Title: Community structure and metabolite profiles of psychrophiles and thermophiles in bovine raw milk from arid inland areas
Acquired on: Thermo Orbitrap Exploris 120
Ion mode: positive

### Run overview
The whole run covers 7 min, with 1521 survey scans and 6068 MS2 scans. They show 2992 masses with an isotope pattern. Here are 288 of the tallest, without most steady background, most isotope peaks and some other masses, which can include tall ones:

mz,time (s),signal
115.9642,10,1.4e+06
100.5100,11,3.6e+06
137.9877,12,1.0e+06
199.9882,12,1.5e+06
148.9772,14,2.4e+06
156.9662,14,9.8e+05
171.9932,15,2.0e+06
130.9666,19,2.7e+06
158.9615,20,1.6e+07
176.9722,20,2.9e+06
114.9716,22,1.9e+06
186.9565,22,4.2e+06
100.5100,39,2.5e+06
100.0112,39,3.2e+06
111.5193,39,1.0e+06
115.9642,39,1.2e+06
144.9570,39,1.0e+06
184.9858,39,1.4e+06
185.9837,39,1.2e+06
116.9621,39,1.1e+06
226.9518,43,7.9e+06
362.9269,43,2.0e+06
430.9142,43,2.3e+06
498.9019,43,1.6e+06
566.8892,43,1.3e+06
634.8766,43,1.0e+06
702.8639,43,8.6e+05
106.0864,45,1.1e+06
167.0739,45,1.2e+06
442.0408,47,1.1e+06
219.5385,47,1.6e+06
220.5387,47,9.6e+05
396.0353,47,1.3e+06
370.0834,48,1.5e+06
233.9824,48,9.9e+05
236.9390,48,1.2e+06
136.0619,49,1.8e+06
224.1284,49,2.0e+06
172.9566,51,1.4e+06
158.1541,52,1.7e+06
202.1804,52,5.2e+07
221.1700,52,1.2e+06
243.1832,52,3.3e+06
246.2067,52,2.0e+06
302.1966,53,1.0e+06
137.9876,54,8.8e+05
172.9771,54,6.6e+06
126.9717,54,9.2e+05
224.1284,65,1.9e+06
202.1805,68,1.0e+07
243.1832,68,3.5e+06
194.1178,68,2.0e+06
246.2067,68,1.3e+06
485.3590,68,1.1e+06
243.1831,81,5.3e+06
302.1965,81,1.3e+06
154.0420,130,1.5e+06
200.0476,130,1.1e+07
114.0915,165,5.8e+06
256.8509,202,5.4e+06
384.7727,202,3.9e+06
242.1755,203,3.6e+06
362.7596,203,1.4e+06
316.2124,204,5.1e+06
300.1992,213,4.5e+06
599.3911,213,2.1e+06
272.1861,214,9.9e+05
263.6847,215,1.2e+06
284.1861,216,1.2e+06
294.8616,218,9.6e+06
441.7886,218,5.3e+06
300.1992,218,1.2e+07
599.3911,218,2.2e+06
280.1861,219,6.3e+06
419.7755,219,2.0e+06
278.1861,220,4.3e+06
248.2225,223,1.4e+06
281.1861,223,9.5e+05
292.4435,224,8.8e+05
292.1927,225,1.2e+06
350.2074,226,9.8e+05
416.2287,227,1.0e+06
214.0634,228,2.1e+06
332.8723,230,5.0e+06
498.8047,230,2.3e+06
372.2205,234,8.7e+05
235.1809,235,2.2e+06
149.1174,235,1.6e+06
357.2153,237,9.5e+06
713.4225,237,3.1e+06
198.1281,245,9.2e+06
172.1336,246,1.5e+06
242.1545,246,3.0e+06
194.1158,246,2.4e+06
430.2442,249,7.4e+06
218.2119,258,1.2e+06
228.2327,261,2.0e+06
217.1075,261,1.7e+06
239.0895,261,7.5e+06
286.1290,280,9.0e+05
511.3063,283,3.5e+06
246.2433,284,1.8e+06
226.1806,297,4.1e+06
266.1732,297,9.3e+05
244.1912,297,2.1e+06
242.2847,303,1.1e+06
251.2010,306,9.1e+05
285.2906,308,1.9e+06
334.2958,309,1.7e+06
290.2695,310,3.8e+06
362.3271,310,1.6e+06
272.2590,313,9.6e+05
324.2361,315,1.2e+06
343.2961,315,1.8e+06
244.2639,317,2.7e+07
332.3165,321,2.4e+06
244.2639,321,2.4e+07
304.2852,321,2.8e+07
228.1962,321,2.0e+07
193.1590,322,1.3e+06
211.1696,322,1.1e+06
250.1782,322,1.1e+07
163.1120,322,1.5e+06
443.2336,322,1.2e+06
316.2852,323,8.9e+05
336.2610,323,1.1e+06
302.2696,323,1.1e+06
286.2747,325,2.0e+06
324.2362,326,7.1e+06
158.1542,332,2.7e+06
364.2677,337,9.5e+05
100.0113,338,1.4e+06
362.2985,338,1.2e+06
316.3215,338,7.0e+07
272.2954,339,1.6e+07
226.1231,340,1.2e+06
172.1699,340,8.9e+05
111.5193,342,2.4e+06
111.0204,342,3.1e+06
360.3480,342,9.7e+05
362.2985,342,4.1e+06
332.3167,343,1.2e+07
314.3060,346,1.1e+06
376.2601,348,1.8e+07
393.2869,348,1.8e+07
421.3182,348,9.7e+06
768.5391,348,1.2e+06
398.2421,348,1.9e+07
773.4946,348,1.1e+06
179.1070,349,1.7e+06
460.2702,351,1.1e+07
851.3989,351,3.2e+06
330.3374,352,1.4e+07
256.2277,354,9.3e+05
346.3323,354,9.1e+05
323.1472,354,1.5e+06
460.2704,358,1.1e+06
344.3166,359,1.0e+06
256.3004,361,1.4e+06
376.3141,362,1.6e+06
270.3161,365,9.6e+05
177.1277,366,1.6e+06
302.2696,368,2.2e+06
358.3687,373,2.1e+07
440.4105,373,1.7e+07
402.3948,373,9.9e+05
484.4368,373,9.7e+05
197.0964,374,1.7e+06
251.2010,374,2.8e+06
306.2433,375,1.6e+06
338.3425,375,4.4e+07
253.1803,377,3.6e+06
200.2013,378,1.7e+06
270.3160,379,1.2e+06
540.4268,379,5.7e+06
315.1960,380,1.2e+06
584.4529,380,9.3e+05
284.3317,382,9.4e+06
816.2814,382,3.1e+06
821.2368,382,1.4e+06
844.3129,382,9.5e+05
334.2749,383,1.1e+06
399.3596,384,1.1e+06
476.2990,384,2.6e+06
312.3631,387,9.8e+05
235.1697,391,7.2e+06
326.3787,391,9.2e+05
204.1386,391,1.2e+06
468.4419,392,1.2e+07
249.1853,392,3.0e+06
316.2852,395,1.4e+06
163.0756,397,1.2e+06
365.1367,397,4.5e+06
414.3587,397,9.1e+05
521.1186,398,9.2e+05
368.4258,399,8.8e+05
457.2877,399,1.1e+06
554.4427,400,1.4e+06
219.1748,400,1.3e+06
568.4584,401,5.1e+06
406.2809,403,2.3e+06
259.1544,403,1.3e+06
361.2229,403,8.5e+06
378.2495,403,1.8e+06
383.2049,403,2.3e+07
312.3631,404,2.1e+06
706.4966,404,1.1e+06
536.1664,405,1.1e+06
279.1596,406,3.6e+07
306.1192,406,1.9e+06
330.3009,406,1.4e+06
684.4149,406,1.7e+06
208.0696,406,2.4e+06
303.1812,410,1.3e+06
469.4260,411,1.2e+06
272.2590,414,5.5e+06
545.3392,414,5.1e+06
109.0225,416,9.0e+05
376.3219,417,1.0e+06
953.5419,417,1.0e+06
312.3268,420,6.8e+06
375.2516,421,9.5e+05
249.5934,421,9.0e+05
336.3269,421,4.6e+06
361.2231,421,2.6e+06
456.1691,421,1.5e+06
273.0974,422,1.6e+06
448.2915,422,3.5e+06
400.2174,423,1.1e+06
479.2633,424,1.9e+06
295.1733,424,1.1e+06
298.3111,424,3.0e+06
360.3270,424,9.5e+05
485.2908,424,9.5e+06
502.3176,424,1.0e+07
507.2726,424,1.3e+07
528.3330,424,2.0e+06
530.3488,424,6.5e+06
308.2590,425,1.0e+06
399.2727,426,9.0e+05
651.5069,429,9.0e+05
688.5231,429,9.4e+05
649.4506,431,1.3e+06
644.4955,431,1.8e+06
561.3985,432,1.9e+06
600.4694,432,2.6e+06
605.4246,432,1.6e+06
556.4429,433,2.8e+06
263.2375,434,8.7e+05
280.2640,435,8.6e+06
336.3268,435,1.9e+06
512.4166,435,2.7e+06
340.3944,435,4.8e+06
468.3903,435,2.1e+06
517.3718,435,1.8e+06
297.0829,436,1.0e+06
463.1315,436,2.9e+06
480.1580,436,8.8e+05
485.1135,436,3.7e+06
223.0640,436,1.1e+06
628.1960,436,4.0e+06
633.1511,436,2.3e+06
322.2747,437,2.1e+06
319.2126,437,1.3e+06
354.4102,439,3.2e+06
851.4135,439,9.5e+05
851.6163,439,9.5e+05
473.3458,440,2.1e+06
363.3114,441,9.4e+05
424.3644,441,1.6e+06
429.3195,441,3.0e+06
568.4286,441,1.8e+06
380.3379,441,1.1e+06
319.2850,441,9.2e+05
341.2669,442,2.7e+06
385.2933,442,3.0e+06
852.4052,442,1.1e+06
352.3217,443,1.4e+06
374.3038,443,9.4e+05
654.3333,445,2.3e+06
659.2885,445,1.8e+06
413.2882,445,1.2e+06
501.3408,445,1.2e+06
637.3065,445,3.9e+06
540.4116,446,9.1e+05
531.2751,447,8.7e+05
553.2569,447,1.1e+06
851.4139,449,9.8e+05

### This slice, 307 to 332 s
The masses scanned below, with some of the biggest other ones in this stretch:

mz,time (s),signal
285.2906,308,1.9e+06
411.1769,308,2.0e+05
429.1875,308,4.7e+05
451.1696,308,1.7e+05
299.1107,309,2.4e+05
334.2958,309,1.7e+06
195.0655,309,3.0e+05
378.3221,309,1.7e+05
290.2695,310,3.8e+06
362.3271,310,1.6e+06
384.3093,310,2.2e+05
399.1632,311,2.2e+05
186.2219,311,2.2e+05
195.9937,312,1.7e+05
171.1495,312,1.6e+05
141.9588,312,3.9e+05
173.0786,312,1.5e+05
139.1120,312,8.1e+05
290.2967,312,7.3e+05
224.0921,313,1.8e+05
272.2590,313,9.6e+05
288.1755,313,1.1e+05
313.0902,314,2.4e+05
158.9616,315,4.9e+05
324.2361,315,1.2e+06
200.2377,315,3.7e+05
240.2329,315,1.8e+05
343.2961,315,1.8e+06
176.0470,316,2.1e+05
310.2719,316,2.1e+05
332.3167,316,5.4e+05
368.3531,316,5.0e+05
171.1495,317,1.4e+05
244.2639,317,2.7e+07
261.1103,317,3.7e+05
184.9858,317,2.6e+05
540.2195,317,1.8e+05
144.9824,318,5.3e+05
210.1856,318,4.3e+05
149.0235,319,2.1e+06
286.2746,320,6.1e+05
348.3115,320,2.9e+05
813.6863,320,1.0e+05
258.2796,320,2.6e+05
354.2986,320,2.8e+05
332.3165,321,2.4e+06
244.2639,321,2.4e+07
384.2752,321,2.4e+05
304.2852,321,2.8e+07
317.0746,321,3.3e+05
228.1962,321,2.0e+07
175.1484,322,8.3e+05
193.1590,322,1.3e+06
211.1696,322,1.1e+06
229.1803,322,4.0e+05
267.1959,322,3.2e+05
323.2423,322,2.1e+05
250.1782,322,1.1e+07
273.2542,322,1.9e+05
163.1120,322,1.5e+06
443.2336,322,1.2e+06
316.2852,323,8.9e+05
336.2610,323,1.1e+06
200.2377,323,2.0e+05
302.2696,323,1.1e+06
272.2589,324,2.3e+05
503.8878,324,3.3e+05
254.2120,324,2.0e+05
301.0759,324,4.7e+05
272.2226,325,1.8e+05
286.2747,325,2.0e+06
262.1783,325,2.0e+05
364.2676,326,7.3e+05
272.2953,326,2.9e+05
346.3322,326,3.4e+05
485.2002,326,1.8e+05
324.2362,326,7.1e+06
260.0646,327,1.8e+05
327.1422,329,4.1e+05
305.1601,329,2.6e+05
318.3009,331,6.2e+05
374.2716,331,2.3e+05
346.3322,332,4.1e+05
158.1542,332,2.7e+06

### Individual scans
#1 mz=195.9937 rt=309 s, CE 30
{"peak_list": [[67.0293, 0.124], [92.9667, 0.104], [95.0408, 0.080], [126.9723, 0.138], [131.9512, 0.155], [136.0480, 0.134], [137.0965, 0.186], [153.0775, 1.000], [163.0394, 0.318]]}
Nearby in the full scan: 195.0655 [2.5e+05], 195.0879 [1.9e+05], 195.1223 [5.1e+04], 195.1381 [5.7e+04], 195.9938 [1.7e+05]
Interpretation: No confident formula. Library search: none.

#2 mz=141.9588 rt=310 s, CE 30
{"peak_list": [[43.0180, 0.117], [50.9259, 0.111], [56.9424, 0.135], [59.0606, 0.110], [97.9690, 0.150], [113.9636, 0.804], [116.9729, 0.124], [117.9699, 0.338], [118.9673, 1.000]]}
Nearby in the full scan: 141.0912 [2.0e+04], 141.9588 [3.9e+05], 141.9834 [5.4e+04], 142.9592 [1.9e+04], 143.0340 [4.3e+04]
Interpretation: Reads as inorganic or metal-containing ion. (p = 0.80)

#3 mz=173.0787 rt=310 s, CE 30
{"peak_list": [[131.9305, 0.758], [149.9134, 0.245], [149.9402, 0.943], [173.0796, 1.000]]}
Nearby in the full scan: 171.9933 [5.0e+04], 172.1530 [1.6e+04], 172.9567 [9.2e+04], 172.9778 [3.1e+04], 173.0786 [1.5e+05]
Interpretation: Reads as inorganic or metal-containing ion. A better scan would help confirm this. (p = 0.78) The spectrum may be mixed.

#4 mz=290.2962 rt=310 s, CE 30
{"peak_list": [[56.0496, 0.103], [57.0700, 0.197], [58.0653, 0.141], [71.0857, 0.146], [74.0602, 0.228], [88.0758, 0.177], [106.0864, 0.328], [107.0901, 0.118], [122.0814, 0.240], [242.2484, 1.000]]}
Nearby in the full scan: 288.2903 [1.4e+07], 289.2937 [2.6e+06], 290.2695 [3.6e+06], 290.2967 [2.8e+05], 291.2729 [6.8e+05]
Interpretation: Fragments with one fitting formula: 88.0758 C4H10NO+, 74.0602 C3H8NO+, 71.0857 C5H11+, 58.0653 C3H8N+, 57.0700 C4H9+, 56.0496 C3H6N+. No confident formula. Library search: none. The spectrum may be mixed.

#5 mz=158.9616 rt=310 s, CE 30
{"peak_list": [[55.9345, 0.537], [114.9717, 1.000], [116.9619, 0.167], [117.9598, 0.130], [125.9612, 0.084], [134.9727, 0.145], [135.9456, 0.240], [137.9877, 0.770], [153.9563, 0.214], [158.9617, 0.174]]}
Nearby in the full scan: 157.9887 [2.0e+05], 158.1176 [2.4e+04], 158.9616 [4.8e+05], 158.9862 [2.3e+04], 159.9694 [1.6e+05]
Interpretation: Reads as salt cluster ion. (p = 0.80)

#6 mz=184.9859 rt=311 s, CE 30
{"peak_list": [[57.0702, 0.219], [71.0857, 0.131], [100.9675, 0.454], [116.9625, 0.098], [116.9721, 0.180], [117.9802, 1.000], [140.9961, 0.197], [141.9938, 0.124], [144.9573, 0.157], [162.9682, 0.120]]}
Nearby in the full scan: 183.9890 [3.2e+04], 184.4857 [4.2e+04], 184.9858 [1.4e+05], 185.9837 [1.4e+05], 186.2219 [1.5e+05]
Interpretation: Reads as inorganic or metal-containing ion. (p = 0.80)

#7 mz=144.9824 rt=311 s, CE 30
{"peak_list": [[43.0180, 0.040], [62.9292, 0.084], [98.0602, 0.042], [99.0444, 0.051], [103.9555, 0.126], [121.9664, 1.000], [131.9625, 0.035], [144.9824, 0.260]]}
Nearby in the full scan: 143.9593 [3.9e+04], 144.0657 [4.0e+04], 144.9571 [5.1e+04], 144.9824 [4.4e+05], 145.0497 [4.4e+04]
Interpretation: Reads as inorganic or metal-containing ion. (p = 0.80)

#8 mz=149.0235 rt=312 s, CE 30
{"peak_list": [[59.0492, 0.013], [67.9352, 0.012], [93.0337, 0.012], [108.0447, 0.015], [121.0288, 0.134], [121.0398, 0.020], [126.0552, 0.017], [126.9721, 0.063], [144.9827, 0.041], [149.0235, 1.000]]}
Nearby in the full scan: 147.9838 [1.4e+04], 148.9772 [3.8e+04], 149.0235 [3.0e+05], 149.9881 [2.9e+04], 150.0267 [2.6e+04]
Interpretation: The ion is C8H5O3+. Possibly formed in the source.

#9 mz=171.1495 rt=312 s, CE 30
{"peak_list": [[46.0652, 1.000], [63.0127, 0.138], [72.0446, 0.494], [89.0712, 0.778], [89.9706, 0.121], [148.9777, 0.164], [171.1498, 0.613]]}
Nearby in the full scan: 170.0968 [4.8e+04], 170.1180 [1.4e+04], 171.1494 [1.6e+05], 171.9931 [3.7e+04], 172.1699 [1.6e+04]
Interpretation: Likely 3-Cyclohexyl-1,1-dimethylurea, CN(C)C(=O)NC1CCCCC1 (C9H18N2O, [M+H]+). (p = 0.88). Class: Organic carbonic acids and derivatives.
Structure candidates for C9H18N2O [M+H]+, most likely first:
3-Cyclohexyl-1,1-dimethylurea, CN(C)C(=O)NC1CCCCC1: 88%
none of these: 12%
Fragment ions:
m/z 46.0652 C2H8N+
m/z 72.0446 C3H6NO+ loss of C6H13N
m/z 89.0712 C3H9N2O+ loss of C6H10
m/z 171.1498 precursor

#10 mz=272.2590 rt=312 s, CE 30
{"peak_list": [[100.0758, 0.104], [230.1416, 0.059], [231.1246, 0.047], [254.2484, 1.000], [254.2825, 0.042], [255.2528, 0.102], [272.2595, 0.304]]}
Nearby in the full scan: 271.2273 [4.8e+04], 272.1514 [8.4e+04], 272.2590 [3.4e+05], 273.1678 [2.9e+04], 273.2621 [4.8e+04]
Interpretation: Ion C16H34NO2+, likely [M+H]+ of C16H33NO2; structure open. (p = 0.80).
Structure candidates for C16H33NO2 [M+H]+, most likely first:
CCCCCCCCCCCCN1CCOC(O)C1 (in silico): 11%
none of these: 89%
Fragment ions:
m/z 100.0758 C5H10NO+
m/z 254.2484 C16H32NO+ loss of H2O
m/z 272.2595 precursor

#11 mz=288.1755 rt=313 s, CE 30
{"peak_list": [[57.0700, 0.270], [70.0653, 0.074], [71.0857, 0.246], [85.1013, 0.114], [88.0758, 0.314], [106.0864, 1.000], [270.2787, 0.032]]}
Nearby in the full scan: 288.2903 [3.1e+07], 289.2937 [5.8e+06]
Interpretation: Fragments with one fitting formula: 106.0864 C4H12NO2+, 88.0758 C4H10NO+, 85.1013 C6H13+, 71.0857 C5H11+, 70.0653 C4H8N+, 57.0700 C4H9+. No confident formula. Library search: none. The spectrum may be mixed.

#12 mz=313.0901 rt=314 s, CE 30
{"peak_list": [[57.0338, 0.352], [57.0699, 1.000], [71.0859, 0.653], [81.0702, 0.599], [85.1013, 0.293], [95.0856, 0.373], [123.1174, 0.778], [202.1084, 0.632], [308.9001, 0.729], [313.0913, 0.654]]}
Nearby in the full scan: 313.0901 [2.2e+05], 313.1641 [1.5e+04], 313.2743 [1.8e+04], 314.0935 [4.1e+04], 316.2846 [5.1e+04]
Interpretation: Fragments with one fitting formula: 95.0856 C7H11+, 85.1013 C6H13+, 81.0702 C6H9+, 71.0859 C5H11+, 57.0699 C4H9+, 57.0338 C3H5O+. No confident formula. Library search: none.

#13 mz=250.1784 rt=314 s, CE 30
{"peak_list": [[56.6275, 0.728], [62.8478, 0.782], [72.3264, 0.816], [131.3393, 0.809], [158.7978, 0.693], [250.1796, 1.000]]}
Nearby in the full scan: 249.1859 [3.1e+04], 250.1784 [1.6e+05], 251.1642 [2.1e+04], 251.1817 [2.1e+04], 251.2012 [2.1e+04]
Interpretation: The ion is C13H25NNaO2+. Another ion of the same compound would help confirm this. Much of the strong signal is not assigned to this ion.

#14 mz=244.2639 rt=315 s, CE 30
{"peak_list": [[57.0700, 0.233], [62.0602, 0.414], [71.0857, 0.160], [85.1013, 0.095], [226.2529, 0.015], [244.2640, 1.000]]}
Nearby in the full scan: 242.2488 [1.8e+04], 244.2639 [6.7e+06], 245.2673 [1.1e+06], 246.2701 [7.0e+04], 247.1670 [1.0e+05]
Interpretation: Ion C15H34NO+, likely [M+H]+ of C15H33NO; structure open. (p = 0.99).
Fragment ions:
m/z 57.0700 C4H9+
m/z 62.0602 C2H8NO+
m/z 71.0857 C5H11+
m/z 85.1013 C6H13+
m/z 244.2640 precursor

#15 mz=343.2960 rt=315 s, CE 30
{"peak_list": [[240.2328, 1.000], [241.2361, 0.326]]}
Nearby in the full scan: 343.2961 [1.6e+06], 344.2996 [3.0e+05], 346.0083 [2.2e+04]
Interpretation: The ion is C19H39N2O3+. (p = 1.00). Class: Carboxylic acids and derivatives.
Fragment ions:
m/z 240.2328 C15H30NO+

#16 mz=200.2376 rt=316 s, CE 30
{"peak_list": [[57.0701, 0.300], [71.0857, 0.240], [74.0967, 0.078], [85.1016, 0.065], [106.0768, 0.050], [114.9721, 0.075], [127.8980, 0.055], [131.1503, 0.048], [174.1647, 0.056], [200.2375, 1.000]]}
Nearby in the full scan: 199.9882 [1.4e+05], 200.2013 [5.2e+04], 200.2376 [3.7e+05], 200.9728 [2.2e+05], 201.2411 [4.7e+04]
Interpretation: The ion is C13H30N+. (p = 1.00). Class: Organonitrogen compounds.
Fragment ions:
m/z 57.0701 C4H9+
m/z 71.0857 C5H11+
m/z 74.0967 C4H12N+
m/z 85.1016 C6H13+
m/z 200.2375 precursor

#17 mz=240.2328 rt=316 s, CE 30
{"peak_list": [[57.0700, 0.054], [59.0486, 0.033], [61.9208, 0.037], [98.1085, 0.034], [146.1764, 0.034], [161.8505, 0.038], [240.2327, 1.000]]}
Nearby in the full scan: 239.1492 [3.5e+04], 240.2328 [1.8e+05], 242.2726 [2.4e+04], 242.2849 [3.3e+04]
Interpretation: Appears at about the same time as scan 15, whose fragments include this mass, so it may be a piece broken off in the ion source. From this scan alone: Best ion formula, uncertain: C15H30NO+. Possibly formed in the source. (p = 0.52).
Fragment ions:
m/z 57.0700 C4H9+
m/z 59.0486 C3H7O+
m/z 240.2327 precursor

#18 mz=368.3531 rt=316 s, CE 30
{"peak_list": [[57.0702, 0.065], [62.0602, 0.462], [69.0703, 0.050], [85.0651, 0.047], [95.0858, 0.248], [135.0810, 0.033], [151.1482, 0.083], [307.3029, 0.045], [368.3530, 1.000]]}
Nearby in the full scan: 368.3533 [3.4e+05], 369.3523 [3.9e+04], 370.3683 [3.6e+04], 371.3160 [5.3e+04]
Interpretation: Level 3: NAE 21:1 | C23H45NO2 | [M+H]+.
Fragment ions:
m/z 57.0702 C4H9+
m/z 62.0602 C2H8NO+
m/z 69.0703 C5H9+
m/z 85.0651 C5H9O+
m/z 95.0858 C7H11+
m/z 135.0810 C9H11O+
m/z 151.1482 C11H19+
m/z 368.3530 precursor

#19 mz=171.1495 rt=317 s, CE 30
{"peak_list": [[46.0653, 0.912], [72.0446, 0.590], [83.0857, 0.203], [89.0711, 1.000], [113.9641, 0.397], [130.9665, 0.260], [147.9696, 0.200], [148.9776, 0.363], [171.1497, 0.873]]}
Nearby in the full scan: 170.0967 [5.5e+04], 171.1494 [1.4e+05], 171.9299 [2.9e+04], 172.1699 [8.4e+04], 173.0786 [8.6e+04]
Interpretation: Likely 3-Cyclohexyl-1,1-dimethylurea, CN(C)C(=O)NC1CCCCC1 (C9H18N2O, [M+H]+). (p = 0.87). Class: Organic carbonic acids and derivatives.
Structure candidates for C9H18N2O [M+H]+, most likely first:
3-Cyclohexyl-1,1-dimethylurea, CN(C)C(=O)NC1CCCCC1: 87%
none of these: 13%
Fragment ions:
m/z 46.0653 C2H8N+
m/z 72.0446 C3H6NO+ loss of C6H13N
m/z 83.0857 C6H11+ (piece *C1CCCCC1)
m/z 89.0711 C3H9N2O+ loss of C6H10
m/z 171.1497 precursor

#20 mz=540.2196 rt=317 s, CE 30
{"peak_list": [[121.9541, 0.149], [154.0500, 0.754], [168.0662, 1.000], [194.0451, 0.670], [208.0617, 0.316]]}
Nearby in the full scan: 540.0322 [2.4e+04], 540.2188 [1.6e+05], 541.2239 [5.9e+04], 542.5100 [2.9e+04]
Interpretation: Fragments with one fitting formula: 168.0662 C8H10NO3+, 154.0500 C7H8NO3+. No confident formula. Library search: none.

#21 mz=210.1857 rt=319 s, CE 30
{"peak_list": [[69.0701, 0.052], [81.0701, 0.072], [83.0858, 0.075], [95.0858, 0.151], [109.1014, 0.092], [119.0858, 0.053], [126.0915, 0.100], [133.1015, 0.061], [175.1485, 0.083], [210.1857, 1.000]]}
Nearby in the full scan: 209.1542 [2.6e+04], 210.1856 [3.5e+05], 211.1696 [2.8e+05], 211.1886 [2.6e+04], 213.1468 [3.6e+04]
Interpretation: The ion is C13H24NO+. (p = 1.00).
Fragment ions:
m/z 69.0701 C5H9+
m/z 81.0701 C6H9+
m/z 83.0858 C6H11+
m/z 95.0858 C7H11+
m/z 109.1014 C8H13+
m/z 126.0915 C7H12NO+ loss of C6H12
m/z 133.1015 C10H13+
m/z 175.1485 C13H19+ loss of H2O + NH3
m/z 210.1857 precursor

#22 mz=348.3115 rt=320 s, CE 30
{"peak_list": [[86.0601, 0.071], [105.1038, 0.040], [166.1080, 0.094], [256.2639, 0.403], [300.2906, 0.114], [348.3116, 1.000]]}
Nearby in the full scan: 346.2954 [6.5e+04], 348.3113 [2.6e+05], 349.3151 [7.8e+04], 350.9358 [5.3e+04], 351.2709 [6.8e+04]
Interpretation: The ion is C19H42NO4+. (p = 0.96). Class: Organonitrogen compounds.
Fragment ions:
m/z 86.0601 C4H8NO+
m/z 166.1080 C6H16NO4+
m/z 256.2639 C16H34NO+ loss of C3H8O3
m/z 300.2906 C18H38NO2+ loss of CH4O2
m/z 348.3116 precursor

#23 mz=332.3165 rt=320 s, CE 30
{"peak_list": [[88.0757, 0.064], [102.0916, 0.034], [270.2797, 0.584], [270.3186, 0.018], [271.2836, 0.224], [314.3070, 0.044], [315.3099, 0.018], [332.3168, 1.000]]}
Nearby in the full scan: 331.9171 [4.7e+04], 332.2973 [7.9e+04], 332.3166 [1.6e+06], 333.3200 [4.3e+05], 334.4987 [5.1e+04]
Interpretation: Ion C19H42NO3+, likely [M+H]+ of C19H41NO3; structure open. (p = 0.83).
Structure candidates for C19H41NO3 [M+H]+, most likely first:
CCCCCCCCCCCCCN(CCO)CCOCCO (in silico): 16%
none of these: 84%
Fragment ions:
m/z 88.0757 C4H10NO+
m/z 102.0916 C5H12NO+
m/z 270.2797 C17H36NO+ loss of C2H6O2
m/z 314.3070 C19H40NO2+ loss of H2O
m/z 332.3168 precursor

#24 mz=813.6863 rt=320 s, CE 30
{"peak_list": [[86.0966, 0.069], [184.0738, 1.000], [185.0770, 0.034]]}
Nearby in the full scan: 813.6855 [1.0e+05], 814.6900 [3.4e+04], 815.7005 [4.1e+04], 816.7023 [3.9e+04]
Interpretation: Fragments are those of a sphingomyelin. Mass fits SM 42:2;O2, C47H93N2O6P, as [M+H]+.
Fragment ions:
m/z 86.0966 C5H12N+
m/z 184.0738 C5H15NO4P+

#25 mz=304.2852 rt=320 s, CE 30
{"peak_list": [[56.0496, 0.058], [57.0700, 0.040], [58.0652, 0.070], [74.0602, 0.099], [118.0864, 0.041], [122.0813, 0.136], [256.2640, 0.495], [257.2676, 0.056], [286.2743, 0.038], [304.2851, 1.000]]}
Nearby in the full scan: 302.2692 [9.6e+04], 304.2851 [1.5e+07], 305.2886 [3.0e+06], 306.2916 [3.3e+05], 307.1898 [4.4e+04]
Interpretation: Tentatively N,N-bis(2-hydroxyethyl)tridecan-1-amine oxide, CCCCCCCCCCCCC[N+]([O-])(CCO)CCO or a related isomer (C17H37NO3, [M+H]+). (p = 0.55). Class: Organonitrogen compounds.
Fragment ions:
m/z 56.0496 C3H6N+
m/z 57.0700 C4H9+
m/z 58.0652 C3H8N+
m/z 74.0602 C3H8NO+
m/z 118.0864 C5H12NO2+
m/z 122.0813 C4H12NO3+
m/z 256.2640 C16H34NO+ loss of CH4O2
m/z 286.2743 C17H36NO2+ loss of H2O
m/z 304.2851 precursor

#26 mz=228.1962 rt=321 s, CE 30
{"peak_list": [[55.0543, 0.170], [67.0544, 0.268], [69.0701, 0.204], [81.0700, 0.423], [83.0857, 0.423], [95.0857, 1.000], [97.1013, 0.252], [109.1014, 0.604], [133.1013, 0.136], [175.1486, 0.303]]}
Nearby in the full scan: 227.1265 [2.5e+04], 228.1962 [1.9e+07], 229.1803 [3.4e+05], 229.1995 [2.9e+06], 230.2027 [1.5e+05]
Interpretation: The ion is C13H26NO2+. (p = 1.00). Class: Fatty Acyls.
Fragment ions:
m/z 55.0543 C4H7+
m/z 67.0544 C5H7+
m/z 69.0701 C5H9+
m/z 81.0700 C6H9+
m/z 83.0857 C6H11+
m/z 95.0857 C7H11+
m/z 97.1013 C7H13+
m/z 109.1014 C8H13+
m/z 133.1013 C10H13+
m/z 175.1486 C13H19+ loss of 2 H2O + NH3

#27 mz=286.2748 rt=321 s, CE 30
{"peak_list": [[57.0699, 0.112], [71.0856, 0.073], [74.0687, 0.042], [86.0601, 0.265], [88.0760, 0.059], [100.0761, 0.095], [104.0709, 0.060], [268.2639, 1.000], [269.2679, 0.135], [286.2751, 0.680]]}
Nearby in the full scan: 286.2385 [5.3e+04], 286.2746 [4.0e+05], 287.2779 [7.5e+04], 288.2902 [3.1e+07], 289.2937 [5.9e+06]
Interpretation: Elutes with scan 25, and the two masses fit one molecule, C17H37NO3, as [M+H]+ there and [M+H-H2O]+ here. The ion is then C17H36NO2+.
Fragment ions:
m/z 57.0699 C4H9+
m/z 71.0856 C5H11+
m/z 86.0601 C4H8NO+
m/z 88.0760 C4H10NO+
m/z 100.0761 C5H10NO+
m/z 104.0709 C4H10NO2+
m/z 268.2639 C17H34NO+ loss of H2O
m/z 286.2751 precursor

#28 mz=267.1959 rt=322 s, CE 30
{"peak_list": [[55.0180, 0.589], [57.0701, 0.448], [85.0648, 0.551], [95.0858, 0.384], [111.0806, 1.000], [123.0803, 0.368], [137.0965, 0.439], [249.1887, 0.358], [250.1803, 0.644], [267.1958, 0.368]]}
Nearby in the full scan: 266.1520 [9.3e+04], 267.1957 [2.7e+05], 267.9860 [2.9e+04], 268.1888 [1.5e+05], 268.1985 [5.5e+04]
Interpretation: The ion is C16H27O3+. (p = 0.99).
Structure candidates for C16H26O3 [M+H]+, most likely first:
5-Butyl-2-furanoctanoic acid, CCCCc1ccc(CCCCCCCC(=O)O)o1: 12%
3,4-Dimethyl-5-propyl-2-furanheptanoic acid, CCCc1oc(CCCCCCC(=O)O)c(C)c1C: 7%
9-(5-ethyl-3-methylfuran-2-yl)nonanoic acid, CCc1cc(C)c(CCCCCCCCC(=O)O)o1: 5%
none of these: 76%
Fragment ions:
m/z 55.0180 C3H3O+
m/z 57.0701 C4H9+
m/z 85.0648 C5H9O+
m/z 95.0858 C7H11+
m/z 111.0806 C7H11O+
m/z 123.0803 C8H11O+
m/z 137.0965 C9H13O+
m/z 267.1958 precursor

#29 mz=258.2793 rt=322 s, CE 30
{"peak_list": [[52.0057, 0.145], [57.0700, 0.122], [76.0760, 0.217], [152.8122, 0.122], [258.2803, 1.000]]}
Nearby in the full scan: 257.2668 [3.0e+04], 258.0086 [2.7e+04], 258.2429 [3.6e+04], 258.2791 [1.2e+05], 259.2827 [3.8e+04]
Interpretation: The ion is C16H36NO+. (p = 0.95).
Structure candidates for C16H35NO [M+H]+, most likely first:
N-(2-methoxyethyl)tridecan-6-amine, CCCCCCCC(CCCCC)NCCOC: 7%
1-(tridecylamino)propan-2-ol, CCCCCCCCCCCCCNCC(C)O: 3%
none of these: 90%
Fragment ions:
m/z 57.0700 C4H9+
m/z 76.0760 C3H10NO+
m/z 258.2803 precursor

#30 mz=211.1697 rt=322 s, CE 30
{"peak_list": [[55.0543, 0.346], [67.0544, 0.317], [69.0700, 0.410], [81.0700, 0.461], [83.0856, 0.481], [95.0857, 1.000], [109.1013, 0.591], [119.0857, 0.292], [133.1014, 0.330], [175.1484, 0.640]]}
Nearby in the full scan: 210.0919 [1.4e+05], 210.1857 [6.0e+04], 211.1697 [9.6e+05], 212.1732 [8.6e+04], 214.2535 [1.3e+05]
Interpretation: The ion is C13H23O2+. (p = 1.00).
Fragment ions:
m/z 55.0543 C4H7+
m/z 67.0544 C5H7+
m/z 69.0700 C5H9+
m/z 81.0700 C6H9+
m/z 83.0856 C6H11+
m/z 95.0857 C7H11+
m/z 109.1013 C8H13+
m/z 133.1014 C10H13+
m/z 175.1484 C13H19+ loss of 2 H2O

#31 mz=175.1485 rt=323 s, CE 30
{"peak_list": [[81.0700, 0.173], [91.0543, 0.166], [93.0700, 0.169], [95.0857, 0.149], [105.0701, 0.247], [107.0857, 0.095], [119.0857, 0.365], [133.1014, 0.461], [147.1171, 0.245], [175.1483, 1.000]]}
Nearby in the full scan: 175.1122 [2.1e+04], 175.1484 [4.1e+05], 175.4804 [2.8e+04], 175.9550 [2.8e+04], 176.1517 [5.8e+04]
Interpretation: Comes out with scan 26, whose fragments include this mass, so it may be a piece broken off in the ion source. From this scan alone: The ion is C13H19+. Possibly formed in the source. (p = 1.00).
Fragment ions:
m/z 81.0700 C6H9+ loss of C7H10
m/z 91.0543 C7H7+ loss of C6H12
m/z 93.0700 C7H9+ loss of C6H10
m/z 95.0857 C7H11+ loss of C6H8
m/z 105.0701 C8H9+ loss of C5H10
m/z 107.0857 C8H11+ loss of C5H8
m/z 119.0857 C9H11+ loss of C4H8
m/z 133.1014 C10H13+ loss of C3H6
m/z 147.1171 C11H15+ loss of C2H4
m/z 175.1483 precursor

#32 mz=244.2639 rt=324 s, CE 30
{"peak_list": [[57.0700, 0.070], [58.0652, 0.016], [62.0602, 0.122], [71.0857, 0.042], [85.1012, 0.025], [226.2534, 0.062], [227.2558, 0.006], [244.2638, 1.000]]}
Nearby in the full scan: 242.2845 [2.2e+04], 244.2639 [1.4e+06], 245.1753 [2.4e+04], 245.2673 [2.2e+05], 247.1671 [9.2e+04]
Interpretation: The ion is C15H34NO+. (p = 1.00).
Fragment ions:
m/z 57.0700 C4H9+
m/z 58.0652 C3H8N+
m/z 62.0602 C2H8NO+
m/z 71.0857 C5H11+
m/z 85.1012 C6H13+
m/z 226.2534 C15H32N+ loss of H2O
m/z 244.2638 precursor

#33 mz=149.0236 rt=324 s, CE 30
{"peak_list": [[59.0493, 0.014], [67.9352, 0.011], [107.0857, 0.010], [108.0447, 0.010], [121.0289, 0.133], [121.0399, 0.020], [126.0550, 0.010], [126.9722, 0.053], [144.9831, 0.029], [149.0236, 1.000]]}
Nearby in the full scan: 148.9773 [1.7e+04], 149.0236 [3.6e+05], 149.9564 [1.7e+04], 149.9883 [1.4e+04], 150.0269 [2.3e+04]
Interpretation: The ion is C8H5O3+. Possibly formed in the source. (p = 1.00).
Fragment ions:
m/z 121.0289 C7H5O2+ loss of CO
m/z 149.0236 precursor

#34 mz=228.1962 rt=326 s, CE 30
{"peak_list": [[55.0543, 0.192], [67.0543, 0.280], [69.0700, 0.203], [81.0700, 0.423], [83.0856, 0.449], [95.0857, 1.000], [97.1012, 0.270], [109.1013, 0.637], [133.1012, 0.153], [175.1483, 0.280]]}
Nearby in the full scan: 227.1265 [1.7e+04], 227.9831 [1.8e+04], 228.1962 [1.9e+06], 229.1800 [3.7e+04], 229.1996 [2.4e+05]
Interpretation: The ion is C13H26NO2+. (p = 1.00). Class: Fatty Acyls.
Fragment ions:
m/z 55.0543 C4H7+
m/z 67.0543 C5H7+
m/z 69.0700 C5H9+
m/z 81.0700 C6H9+
m/z 83.0856 C6H11+
m/z 95.0857 C7H11+
m/z 97.1012 C7H13+
m/z 109.1013 C8H13+
m/z 133.1012 C10H13+
m/z 175.1483 C13H19+ loss of 2 H2O + NH3

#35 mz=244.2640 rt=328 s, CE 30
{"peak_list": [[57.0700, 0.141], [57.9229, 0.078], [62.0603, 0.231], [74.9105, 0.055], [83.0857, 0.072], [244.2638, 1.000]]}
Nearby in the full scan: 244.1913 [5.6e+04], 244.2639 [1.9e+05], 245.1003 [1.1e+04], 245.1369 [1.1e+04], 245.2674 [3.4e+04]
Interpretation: The ion is C15H34NO+. (p = 1.00).
Structure candidates for C15H33NO [M+H]+, most likely first:
laurixamine, CCCCCCCCCCCCOCCCN: 17%
none of these: 83%
Fragment ions:
m/z 57.0700 C4H9+
m/z 62.0603 C2H8NO+
m/z 83.0857 C6H11+
m/z 244.2638 precursor

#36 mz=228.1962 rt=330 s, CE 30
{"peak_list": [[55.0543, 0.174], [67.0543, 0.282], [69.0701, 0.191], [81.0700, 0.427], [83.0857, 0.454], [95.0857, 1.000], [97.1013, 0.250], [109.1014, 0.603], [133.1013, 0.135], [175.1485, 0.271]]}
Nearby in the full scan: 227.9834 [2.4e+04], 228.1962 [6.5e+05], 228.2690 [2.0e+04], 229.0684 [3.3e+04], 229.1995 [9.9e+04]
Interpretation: The ion is C13H26NO2+. (p = 1.00). Class: Fatty Acyls.
Fragment ions:
m/z 55.0543 C4H7+
m/z 67.0543 C5H7+
m/z 69.0701 C5H9+
m/z 81.0700 C6H9+
m/z 83.0857 C6H11+
m/z 95.0857 C7H11+
m/z 97.1013 C7H13+
m/z 109.1014 C8H13+
m/z 133.1013 C10H13+
m/z 175.1485 C13H19+ loss of 2 H2O + NH3

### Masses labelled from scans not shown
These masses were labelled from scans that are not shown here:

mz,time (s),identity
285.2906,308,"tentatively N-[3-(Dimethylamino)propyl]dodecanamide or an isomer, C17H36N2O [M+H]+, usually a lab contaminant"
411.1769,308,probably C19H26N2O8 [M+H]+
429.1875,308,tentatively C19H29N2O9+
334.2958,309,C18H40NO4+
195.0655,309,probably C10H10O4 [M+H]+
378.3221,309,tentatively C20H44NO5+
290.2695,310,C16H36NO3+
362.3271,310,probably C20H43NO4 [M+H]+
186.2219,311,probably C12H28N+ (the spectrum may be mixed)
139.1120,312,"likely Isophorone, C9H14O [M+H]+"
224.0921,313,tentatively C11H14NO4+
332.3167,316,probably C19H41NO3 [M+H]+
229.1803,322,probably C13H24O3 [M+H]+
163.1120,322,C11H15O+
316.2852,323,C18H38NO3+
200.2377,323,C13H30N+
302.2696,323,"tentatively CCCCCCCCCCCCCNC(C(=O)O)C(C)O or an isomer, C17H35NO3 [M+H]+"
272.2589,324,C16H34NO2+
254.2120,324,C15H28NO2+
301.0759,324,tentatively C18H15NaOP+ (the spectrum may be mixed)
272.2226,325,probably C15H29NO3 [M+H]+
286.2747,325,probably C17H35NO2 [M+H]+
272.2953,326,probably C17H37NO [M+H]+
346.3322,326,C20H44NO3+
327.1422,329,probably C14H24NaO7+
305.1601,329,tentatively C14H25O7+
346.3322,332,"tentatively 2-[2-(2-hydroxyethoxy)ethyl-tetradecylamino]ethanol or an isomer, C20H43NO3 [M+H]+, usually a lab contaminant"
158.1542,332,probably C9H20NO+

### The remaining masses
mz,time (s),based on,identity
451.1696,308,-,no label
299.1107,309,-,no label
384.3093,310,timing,probably [M+Na]+ of the molecule that gives 362.3271 (C20H43NO4)
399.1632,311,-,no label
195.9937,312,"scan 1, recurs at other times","no label (perhaps background, or a peak's tail)"
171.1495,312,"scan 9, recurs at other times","likely 3-Cyclohexyl-1,1-dimethylurea, C9H18N2O [M+H]+ (perhaps background, or a peak's tail)"
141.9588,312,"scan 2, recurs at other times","probably an inorganic or metal-containing ion (perhaps background, or a peak's tail)"
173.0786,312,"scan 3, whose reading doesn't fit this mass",no label
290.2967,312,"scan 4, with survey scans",probably an isotope peak of 288.2902
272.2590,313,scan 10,probably C16H33NO2 [M+H]+
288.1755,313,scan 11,no label
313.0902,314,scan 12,no label
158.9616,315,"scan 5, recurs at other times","probably a salt cluster ion (perhaps background, or a peak's tail)"
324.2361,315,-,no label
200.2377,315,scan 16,C13H30N+
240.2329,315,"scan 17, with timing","C15H30NO+, probably an in-source fragment of the molecule that gives 343.2961 (C19H39N2O3+)"
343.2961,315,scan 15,C19H39N2O3+
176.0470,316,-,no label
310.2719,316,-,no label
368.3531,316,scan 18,"NAE 21:1, C23H45NO2 [M+H]+"
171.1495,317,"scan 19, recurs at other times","likely 3-Cyclohexyl-1,1-dimethylurea, C9H18N2O [M+H]+ (perhaps background, or a peak's tail)"
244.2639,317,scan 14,probably C15H33NO [M+H]+
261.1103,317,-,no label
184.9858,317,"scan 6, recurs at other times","probably an inorganic or metal-containing ion (perhaps background, or a peak's tail)"
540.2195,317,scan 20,no label
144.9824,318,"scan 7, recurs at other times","probably an inorganic or metal-containing ion (perhaps background, or a peak's tail)"
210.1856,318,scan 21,C13H24NO+
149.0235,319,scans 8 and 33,probably C8H5O3+
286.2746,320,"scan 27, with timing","probably [M+H-H2O]+ of the molecule that gives 304.2852 (C17H37NO3), usually a lab contaminant"
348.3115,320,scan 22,C19H42NO4+
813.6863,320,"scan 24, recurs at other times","SM 42:2;O2, C47H93N2O6P [M+H]+ (perhaps background, or a peak's tail)"
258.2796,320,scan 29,C16H36NO+
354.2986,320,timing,probably [M+Na]+ of the molecule that gives 332.3165 (C19H41NO3)
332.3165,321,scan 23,probably C19H41NO3 [M+H]+
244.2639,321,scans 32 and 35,C15H34NO+
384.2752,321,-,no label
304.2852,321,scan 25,"tentatively N,N-bis(2-hydroxyethyl)tridecan-1-amine oxide or an isomer, C17H37NO3 [M+H]+, usually a lab contaminant"
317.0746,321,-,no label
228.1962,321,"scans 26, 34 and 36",C13H26NO2+
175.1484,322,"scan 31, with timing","C13H19+, probably an in-source fragment of the molecule that gives 228.1962 (C13H26NO2+)"
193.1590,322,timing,probably [M+H-2H2O]+ of the molecule that gives 229.1803 (C13H24O3)
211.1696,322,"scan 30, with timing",probably [M+H-H2O]+ of the molecule that gives 229.1803 (C13H24O3)
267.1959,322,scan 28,C16H27O3+
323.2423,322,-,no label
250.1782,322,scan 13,probably C13H25NNaO2+ (the spectrum may be mixed)
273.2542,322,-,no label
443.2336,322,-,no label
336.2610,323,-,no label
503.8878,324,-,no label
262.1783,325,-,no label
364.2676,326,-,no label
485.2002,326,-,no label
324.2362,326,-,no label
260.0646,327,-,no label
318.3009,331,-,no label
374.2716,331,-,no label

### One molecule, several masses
- At 310 s, 2 masses probably come from one molecule, C20H43NO4: 362.3271 [M+H]+ and 384.3093 [M+Na]+.
- At 321 s, 2 masses probably come from one molecule, C19H41NO3: 332.3165 [M+H]+ and 354.2986 [M+Na]+.
- At 321 s, 2 masses probably come from one molecule, tentatively N,N-bis(2-hydroxyethyl)tridecan-1-amine oxide or an isomer (C17H37NO3), usually a lab contaminant: 304.2852 [M+H]+ and 286.2746 [M+H-H2O]+.
- At 322 s, 3 masses probably come from one molecule, C13H24O3: 229.1803 [M+H]+, 211.1696 [M+H-H2O]+ and 193.1590 [M+H-2H2O]+.